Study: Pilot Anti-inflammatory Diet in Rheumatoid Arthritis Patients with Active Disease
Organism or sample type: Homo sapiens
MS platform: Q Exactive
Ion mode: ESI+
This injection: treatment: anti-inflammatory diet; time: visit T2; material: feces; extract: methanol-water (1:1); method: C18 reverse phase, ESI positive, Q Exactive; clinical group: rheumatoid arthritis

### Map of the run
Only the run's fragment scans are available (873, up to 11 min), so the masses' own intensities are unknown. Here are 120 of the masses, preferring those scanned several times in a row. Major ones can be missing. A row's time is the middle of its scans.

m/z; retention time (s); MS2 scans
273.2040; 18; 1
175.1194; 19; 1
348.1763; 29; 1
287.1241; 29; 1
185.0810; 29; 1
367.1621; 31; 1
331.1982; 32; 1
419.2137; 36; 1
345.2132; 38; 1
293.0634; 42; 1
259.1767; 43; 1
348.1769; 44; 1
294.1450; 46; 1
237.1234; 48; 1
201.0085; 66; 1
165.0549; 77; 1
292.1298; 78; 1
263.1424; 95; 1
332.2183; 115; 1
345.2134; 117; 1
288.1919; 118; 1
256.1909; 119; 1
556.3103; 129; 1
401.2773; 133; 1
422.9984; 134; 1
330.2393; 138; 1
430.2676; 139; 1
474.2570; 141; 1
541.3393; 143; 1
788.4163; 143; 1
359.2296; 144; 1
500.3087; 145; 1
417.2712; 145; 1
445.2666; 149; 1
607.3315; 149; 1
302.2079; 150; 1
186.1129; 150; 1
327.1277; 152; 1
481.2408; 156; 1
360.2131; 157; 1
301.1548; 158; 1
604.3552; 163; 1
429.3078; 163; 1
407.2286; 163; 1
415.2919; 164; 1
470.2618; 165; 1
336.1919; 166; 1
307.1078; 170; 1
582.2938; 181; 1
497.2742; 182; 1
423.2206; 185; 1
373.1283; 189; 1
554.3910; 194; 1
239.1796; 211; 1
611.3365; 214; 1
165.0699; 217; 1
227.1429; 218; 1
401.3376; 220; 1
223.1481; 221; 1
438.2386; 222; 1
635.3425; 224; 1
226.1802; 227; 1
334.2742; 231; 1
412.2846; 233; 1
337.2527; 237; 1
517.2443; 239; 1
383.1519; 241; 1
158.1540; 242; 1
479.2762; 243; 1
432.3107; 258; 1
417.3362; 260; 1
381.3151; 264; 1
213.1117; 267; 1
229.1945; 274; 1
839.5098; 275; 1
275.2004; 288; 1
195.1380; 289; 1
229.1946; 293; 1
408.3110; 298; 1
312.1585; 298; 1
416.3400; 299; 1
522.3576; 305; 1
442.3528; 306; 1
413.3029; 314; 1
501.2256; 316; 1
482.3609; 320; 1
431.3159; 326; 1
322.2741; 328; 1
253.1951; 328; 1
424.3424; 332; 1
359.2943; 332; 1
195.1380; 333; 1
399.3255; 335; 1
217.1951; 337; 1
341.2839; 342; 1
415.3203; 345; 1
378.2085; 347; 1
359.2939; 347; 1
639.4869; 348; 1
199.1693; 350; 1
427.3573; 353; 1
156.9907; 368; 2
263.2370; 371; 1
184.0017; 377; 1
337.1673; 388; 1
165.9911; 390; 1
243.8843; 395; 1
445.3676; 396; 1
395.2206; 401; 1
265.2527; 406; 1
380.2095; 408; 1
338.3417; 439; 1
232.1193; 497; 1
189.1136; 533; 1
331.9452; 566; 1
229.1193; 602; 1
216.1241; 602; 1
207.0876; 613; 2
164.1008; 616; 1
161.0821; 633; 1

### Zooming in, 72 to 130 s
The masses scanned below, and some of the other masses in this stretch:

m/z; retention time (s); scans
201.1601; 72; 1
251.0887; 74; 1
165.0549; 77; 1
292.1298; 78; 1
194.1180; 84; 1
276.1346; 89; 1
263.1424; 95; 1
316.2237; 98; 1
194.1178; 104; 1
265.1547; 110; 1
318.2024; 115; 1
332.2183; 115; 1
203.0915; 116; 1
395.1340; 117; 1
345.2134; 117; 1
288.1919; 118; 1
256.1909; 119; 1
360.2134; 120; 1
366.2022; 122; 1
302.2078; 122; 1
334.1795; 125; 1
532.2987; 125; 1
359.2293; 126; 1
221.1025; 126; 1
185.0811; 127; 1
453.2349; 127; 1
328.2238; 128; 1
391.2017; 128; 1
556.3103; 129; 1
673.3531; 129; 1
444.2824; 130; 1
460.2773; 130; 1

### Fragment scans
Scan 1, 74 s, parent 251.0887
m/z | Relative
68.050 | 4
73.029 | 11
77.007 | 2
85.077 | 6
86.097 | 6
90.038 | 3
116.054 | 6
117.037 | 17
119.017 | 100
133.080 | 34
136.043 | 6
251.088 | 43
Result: Candidate ion formulas, none certain: C9H19N2O2S2+ 0.45. Low-mass fragments fit 85.077 C4H9N2+, 73.029 C3H5O2+.

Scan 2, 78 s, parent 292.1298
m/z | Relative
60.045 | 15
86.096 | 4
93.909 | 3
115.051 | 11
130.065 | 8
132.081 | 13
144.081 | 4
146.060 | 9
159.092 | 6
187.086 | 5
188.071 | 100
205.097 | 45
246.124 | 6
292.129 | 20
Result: [M+H]+ of C14H17N3O4; probably NC(CO)C(=O)NC(Cc1c[nH]c2ccccc12)C(=O)O or a near isomer. Likely class: Carboxylic acids and derivatives.
Assigned peaks:
- 292.129 = precursor
- 246.124 = C13H16N3O2+
- 205.097 = C11H13N2O2+
- 188.071 = C11H10NO2+
- 187.086 = C11H11N2O+
- 159.092 = C10H11N2+
- 146.060 = C9H8NO+
- 144.081 = C10H10N+
- 132.081 = C9H10N+
- 130.065 = C9H8N+
- 115.051 = C4H7N2O2+
- 60.045 = C2H6NO+

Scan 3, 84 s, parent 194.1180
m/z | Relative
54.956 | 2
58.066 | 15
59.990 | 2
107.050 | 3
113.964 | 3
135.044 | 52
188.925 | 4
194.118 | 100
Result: [M]+ of C11H16NO2; best candidate, uncertain: (4-carboxyphenyl)methyl-trimethylazanium, C[N+](C)(C)Cc1ccc(C(=O)O)cc1.
Assigned peaks:
- 194.118 = precursor
- 135.044 = C8H7O2+
- 107.050 = C7H7O+
- 58.066 = C3H8N+
Possible structures for C11H16NO2 [M]+ (probability):
- (4-carboxyphenyl)methyl-trimethylazanium, C[N+](C)(C)Cc1ccc(C(=O)O)cc1, p=0.57
- (3-carboxyphenyl)methyl-trimethylazanium, C[N+](C)(C)Cc1cccc(C(=O)O)c1, p=0.06
- something else, p=0.37

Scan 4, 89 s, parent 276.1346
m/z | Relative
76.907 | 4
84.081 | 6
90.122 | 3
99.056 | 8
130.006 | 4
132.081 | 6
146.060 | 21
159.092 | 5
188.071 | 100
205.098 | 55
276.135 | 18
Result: [M+H]+ of C14H17N3O3; probably Alanyl-tryptophan, CC(N)C(=O)NC(Cc1c[nH]c2ccccc12)C(=O)O or a near isomer. Likely class: Carboxylic acids and derivatives.
Assigned peaks:
- 276.135 = precursor
- 205.098 = C11H13N2O2+
- 188.071 = C11H10NO2+
- 159.092 = C10H11N2+
- 146.060 = C9H8NO+
- 132.081 = C9H10N+
- 99.056 = C4H7N2O+
- 84.081 = C5H10N+

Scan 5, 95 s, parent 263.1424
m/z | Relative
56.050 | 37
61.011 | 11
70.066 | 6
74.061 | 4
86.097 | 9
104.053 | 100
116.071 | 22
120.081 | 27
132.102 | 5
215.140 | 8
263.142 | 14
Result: Likely formula C11H22N2O3S ([M+H]+, ion C11H23N2O3S+). Likely class: Carboxylic acids and derivatives.
Assigned peaks:
- 263.142 = precursor
- 215.140 = C10H19N2O3+
- 132.102 = C6H14NO2+
- 120.081 = C8H10N+
- 116.071 = C5H10NO2+
- 104.053 = C4H10NS+
- 86.097 = C5H12N+
- 74.061 = C3H8NO+
- 70.066 = C4H8N+
- 61.011 = C2H5S+
- 56.050 = C3H6N+

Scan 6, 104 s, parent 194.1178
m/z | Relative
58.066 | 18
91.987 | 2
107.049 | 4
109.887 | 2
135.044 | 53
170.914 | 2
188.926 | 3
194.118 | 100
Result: [M]+ of C11H16NO2; best candidate, uncertain: (4-carboxyphenyl)methyl-trimethylazanium, C[N+](C)(C)Cc1ccc(C(=O)O)cc1.
Assigned peaks:
- 194.118 = precursor
- 135.044 = C8H7O2+
- 107.049 = C7H7O+
- 58.066 = C3H8N+
Possible structures for C11H16NO2 [M]+ (probability):
- (4-carboxyphenyl)methyl-trimethylazanium, C[N+](C)(C)Cc1ccc(C(=O)O)cc1, p=0.58
- (3-carboxyphenyl)methyl-trimethylazanium, C[N+](C)(C)Cc1cccc(C(=O)O)c1, p=0.06
- something else, p=0.36

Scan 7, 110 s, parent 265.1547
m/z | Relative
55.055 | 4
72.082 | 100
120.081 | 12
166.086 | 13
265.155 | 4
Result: [M+H]+ of C14H20N2O3; a weak lead is Valylphenylalanine, CC(C)C(N)C(=O)NC(Cc1ccccc1)C(=O)O or something close to it. Likely class: Carboxylic acids and derivatives.
Assigned peaks:
- 265.155 = precursor
- 166.086 = C9H12NO2+
- 120.081 = C8H10N+
- 72.082 = C4H10N+
- 55.055 = C4H7+

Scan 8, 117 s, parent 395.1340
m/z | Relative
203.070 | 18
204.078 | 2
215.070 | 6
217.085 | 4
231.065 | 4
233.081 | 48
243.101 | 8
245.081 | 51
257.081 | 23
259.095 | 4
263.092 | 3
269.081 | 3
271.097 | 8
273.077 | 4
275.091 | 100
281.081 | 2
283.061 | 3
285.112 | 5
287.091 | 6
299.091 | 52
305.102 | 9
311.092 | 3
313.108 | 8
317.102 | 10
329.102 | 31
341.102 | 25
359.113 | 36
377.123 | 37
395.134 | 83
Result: Putatively aloesin (C19H22O9, [M+H]+): CC(=O)Cc1cc(=O)c2c(C)cc(O)c(C3OC(CO)C(O)C(O)C3O)c2o1. Compound class: Organic oxygen compounds > Organooxygen compounds.
Assigned peaks:
- 395.134 = precursor
- 377.123 = C19H21O8+
- 359.113 = C19H19O7+
- 341.102 = C19H17O6+
- 329.102 = C18H17O6+
- 317.102 = C17H17O6+
- 313.108 = C18H17O5+
- 311.092 = C18H15O5+
- 305.102 = C16H17O6+
- 299.091 = C17H15O5+
- 287.091 = C16H15O5+
- 285.112 = C17H17O4+
- 283.061 = C16H11O5+
- 281.081 = C17H13O4+
- 275.091 = C15H15O5+
- 273.077 = C15H13O5+
- 271.097 = C16H15O4+
- 269.081 = C16H13O4+
- 263.092 = C14H15O5+
- 257.081 = C15H13O4+
- 245.081 = C14H13O4+
- 243.101 = C15H15O3+
- 233.081 = C13H13O4+
- 231.065 = C13H11O4+
- 215.070 = C13H11O3+
- 203.070 = C12H11O3+

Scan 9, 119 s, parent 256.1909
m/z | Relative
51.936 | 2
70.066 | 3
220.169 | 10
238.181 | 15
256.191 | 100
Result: Likely formula C14H25NO3 ([M+H]+, ion C14H26NO3+).
Assigned peaks:
- 256.191 = precursor
- 238.181 = C14H24NO2+
- 70.066 = C4H8N+
Possible structures for C14H25NO3 [M+H]+ (probability):
- CC(C)CC1CCOC2(O)C(C1)CN(C)C2C=O, p=0.07
- C=C(C)C1CCC(C)(O)C([N+]2([O-])CCOCC2)C1, p=0.05
- something else, p=0.88

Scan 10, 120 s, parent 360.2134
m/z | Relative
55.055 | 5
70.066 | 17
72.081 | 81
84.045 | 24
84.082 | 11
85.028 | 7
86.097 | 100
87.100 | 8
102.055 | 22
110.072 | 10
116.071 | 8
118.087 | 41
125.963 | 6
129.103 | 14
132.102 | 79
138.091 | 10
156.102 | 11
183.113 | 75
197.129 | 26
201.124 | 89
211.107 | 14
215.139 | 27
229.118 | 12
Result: [M+H]+ of C16H29N3O6; a weak lead is Glu-Val-Ile, CCC(C)C(NC(=O)C(NC(=O)C(N)CCC(=O)O)C(C)C)C(=O)O or something close to it.
Assigned peaks:
- 229.118 = C10H17N2O4+
- 215.139 = C10H19N2O3+
- 211.107 = C10H15N2O3+
- 201.124 = C9H17N2O3+
- 197.129 = C10H17N2O2+
- 183.113 = C9H15N2O2+
- 156.102 = C8H14NO2+
- 138.091 = C8H12NO+
- 132.102 = C6H14NO2+
- 129.103 = C6H13N2O+
- 118.087 = C5H12NO2+
- 116.071 = C5H10NO2+
- 102.055 = C4H8NO2+
- 86.097 = C5H12N+
- 85.028 = C4H5O2+
- 84.082 = C5H10N+
- 84.045 = C4H6NO+
- 72.081 = C4H10N+
- 70.066 = C4H8N+
- 55.055 = C4H7+
Possible structures for C16H29N3O6 [M+H]+ (probability):
- Glu-Val-Ile, CCC(C)C(NC(=O)C(NC(=O)C(N)CCC(=O)O)C(C)C)C(=O)O, p=0.25
- Glu-Val-Leu, CC(C)CC(NC(=O)C(NC(=O)C(N)CCC(=O)O)C(C)C)C(=O)O, p=0.13
- something else, p=0.62

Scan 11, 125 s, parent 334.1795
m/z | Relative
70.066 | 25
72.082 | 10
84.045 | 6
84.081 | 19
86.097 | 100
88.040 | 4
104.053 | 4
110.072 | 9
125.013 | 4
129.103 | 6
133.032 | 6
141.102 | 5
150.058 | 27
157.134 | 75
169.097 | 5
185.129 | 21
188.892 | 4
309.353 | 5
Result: [M+H]+ of C14H27N3O4S; a weak lead is Ala-Leu-Met, CSCCC(NC(=O)C(CC(C)C)NC(=O)C(C)N)C(=O)O or something close to it.
Assigned peaks:
- 185.129 = C9H17N2O2+
- 169.097 = C8H13N2O2+
- 157.134 = C8H17N2O+
- 150.058 = C5H12NO2S+
- 141.102 = C7H13N2O+
- 133.032 = C5H9O2S+
- 129.103 = C6H13N2O+
- 110.072 = C5H8N3+
- 104.053 = C4H10NS+
- 86.097 = C5H12N+
- 84.081 = C5H10N+
- 84.045 = C4H6NO+
- 72.082 = C4H10N+
- 70.066 = C4H8N+
Possible structures for C14H27N3O4S [M+H]+ (probability):
- Ala-Leu-Met, CSCCC(NC(=O)C(CC(C)C)NC(=O)C(C)N)C(=O)O, p=0.20
- Ala-Ile-Met, CCC(C)C(NC(=O)C(C)N)C(=O)NC(CCSC)C(=O)O, p=0.12
- something else, p=0.68

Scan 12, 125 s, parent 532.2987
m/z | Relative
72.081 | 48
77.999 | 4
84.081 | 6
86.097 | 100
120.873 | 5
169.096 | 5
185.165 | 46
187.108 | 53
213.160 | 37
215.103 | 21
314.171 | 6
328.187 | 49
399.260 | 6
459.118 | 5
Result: Low-mass fragments fit 86.097 C5H12N+, 84.081 C5H10N+, 72.081 C4H10N+.

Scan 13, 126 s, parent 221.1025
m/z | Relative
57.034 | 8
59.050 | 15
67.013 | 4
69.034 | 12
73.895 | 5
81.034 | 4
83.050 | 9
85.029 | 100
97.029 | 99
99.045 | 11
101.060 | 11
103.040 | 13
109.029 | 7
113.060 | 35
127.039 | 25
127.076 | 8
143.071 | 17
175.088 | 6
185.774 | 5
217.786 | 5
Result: Ion formula C9H17O6+; adduct and structure open.
Assigned peaks:
- 143.071 = C7H11O3+
- 127.076 = C7H11O2+
- 127.039 = C6H7O3+
- 113.060 = C6H9O2+
- 109.029 = C6H5O2+
- 103.040 = C4H7O3+
- 101.060 = C5H9O2+
- 99.045 = C5H7O2+
- 97.029 = C5H5O2+
- 85.029 = C4H5O2+
- 83.050 = C5H7O+
- 81.034 = C5H5O+
- 69.034 = C4H5O+
- 59.050 = C3H7O+
- 57.034 = C3H5O+
Possible structures (probability):
- 6-(hydroxymethyl)-3-(2-hydroxypropoxy)oxane-2,4,5-triol, CC(O)COC1C(O)OC(CO)C(O)C1O as [M+H-H2O]+, p=0.11
- 1,2-O-Isopropylidene-a-d-glucofuranose, CC1(C)OC2OC(C(O)CO)C(O)C2O1 as [M+H]+, p=0.06
- 2,4,5,6-tetrahydroxy-3-(3-hydroxypropoxy)hexanal, O=CC(O)C(OCCCO)C(O)C(O)CO as [M+H-H2O]+, p=0.03
- CC1COC2C(CO)OC(O)C(O)C2O1 as [M+H]+, p=0.03
- something else, p=0.77

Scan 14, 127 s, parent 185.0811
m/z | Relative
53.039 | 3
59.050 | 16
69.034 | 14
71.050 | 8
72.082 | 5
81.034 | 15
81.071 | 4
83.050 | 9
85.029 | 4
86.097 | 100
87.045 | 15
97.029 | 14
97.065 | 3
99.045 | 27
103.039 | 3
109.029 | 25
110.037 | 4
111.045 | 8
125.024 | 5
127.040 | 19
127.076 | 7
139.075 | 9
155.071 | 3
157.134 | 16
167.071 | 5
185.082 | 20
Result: Low-mass fragments fit 127.076 C7H11O2+, 127.040 C6H7O3+, 125.024 C6H5O3+, 111.045 C6H7O2+, 109.029 C6H5O2+, 99.045 C5H7O2+, 97.029 C5H5O2+, 87.045 C4H7O2+, 83.050 C5H7O+, 81.034 C5H5O+, 71.050 C4H7O+, 69.034 C4H5O+.

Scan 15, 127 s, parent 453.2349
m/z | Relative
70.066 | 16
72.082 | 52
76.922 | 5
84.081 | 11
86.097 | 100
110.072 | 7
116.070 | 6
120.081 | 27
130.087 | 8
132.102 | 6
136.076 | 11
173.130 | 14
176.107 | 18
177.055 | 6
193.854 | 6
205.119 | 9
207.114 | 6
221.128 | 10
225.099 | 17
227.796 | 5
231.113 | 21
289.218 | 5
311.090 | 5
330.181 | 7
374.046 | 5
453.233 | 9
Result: Ion formula probably C21H33N4O7+. Another ion of the same compound would help confirm this.
Assigned peaks:
- 453.233 = precursor
- 330.181 = C18H24N3O3+
- 289.218 = C19H29O2+
- 231.113 = C13H15N2O2+
- 225.099 = C9H13N4O3+
- 221.128 = C12H17N2O2+
- 207.114 = C11H15N2O2+
- 205.119 = C8H17N2O4+
- 177.055 = C10H9O3+
- 176.107 = C11H14NO+
- 173.130 = C8H17N2O2+
- 136.076 = C8H10NO+
- 132.102 = C6H14NO2+
- 130.087 = C6H12NO2+
- 120.081 = C8H10N+
- 116.070 = C5H10NO2+
- 110.072 = C5H8N3+
- 86.097 = C5H12N+
- 84.081 = C5H10N+
- 72.082 = C4H10N+
- 70.066 = C4H8N+

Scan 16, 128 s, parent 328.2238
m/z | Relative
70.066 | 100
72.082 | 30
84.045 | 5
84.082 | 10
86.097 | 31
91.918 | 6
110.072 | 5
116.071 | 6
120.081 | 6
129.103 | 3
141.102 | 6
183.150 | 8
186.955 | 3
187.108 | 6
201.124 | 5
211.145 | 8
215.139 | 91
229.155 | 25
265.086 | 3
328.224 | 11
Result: Likely formula C16H29N3O4 ([M+H]+, ion C16H30N3O4+).
Assigned peaks:
- 328.224 = precursor
- 229.155 = C11H21N2O3+
- 215.139 = C10H19N2O3+
- 211.145 = C11H19N2O2+
- 201.124 = C9H17N2O3+
- 187.108 = C8H15N2O3+
- 183.150 = C10H19N2O+
- 141.102 = C7H13N2O+
- 120.081 = C8H10N+
- 116.071 = C5H10NO2+
- 110.072 = C5H8N3+
- 86.097 = C5H12N+
- 84.082 = C5H10N+
- 84.045 = C4H6NO+
- 72.082 = C4H10N+
- 70.066 = C4H8N+
Possible structures for C16H29N3O4 [M+H]+ (probability):
- Ile-Pro-Val, CCC(C)C(N)C(=O)N1CCCC1C(=O)NC(C(=O)O)C(C)C, p=0.28
- Leu-Pro-Val, CC(C)CC(N)C(=O)N1CCCC1C(=O)NC(C(=O)O)C(C)C, p=0.10
- CCC(C)C(NC(=O)C1CCCN1C(=O)C(N)C(C)C)C(=O)O, p=0.03
- something else, p=0.59

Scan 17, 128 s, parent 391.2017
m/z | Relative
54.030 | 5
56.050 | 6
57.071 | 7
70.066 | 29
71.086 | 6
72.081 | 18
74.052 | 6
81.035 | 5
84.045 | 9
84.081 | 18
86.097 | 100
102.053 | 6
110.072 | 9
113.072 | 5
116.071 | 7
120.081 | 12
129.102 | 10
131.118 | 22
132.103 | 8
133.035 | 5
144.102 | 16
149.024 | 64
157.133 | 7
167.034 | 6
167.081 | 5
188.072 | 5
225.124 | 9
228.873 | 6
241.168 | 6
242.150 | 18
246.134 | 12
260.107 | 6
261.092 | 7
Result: Candidate ion formulas, none certain: C24H27N2O3+ 0.63. Top candidate: [M+H]+ of C24H26N2O3. If C24H27N2O3+: fragment formulas: 261.092 C18H13O2+, 260.107 C18H14NO+, 225.124 C11H17N2O3+, 157.133 C8H17N2O+, 149.024 C8H5O3+, 144.102 C7H14NO2+, 132.103 C6H14NO2+, 131.118 C6H15N2O+, 129.102 C6H13N2O+, 120.081 C8H10N+, 116.071 C5H10NO2+, 113.072 C5H9N2O+, 86.097 C5H12N+, 84.081 C5H10N+, 84.045 C4H6NO+, 81.035 C5H5O+, 72.081 C4H10N+, 71.086 C5H11+, 70.066 C4H8N+, 57.071 C4H9+, 56.050 C3H6N+.

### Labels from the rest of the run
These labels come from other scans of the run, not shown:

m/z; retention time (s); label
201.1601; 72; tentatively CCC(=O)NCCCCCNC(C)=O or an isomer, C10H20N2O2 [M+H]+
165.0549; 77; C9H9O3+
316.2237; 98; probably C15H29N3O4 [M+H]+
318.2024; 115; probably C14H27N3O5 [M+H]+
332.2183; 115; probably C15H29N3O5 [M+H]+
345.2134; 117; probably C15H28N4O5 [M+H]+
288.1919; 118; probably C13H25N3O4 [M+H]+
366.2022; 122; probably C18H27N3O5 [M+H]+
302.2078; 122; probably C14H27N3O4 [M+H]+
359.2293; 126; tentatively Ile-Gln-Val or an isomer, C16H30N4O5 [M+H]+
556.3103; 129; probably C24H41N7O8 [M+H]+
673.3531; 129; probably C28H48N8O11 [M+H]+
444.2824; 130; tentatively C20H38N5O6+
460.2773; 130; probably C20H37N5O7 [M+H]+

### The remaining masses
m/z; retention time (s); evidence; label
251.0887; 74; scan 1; not assigned
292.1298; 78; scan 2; likely NC(CO)C(=O)NC(Cc1c[nH]c2ccccc12)C(=O)O or an isomer, C14H17N3O4 [M+H]+
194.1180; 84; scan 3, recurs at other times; tentatively (4-carboxyphenyl)methyl-trimethylazanium, C11H16NO2 [M]+, usually a lab contaminant (perhaps background, or a peak's tail)
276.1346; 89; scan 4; likely Alanyl-tryptophan or an isomer, C14H17N3O3 [M+H]+
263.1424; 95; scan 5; probably C11H22N2O3S [M+H]+
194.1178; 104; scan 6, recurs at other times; tentatively (4-carboxyphenyl)methyl-trimethylazanium, C11H16NO2 [M]+, usually a lab contaminant (perhaps background, or a peak's tail)
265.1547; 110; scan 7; tentatively Valylphenylalanine or an isomer, C14H20N2O3 [M+H]+
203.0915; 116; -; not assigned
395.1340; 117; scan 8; putatively aloesin, C19H22O9 [M+H]+
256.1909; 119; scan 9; probably C14H25NO3 [M+H]+
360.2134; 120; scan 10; tentatively Glu-Val-Ile or an isomer, C16H29N3O6 [M+H]+
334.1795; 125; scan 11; tentatively Ala-Leu-Met or an isomer, C14H27N3O4S [M+H]+
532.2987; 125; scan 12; not assigned
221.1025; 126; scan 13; C9H17O6+
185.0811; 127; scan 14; not assigned
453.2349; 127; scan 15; tentatively C21H33N4O7+
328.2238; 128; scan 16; probably C16H29N3O4 [M+H]+
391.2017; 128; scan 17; not assigned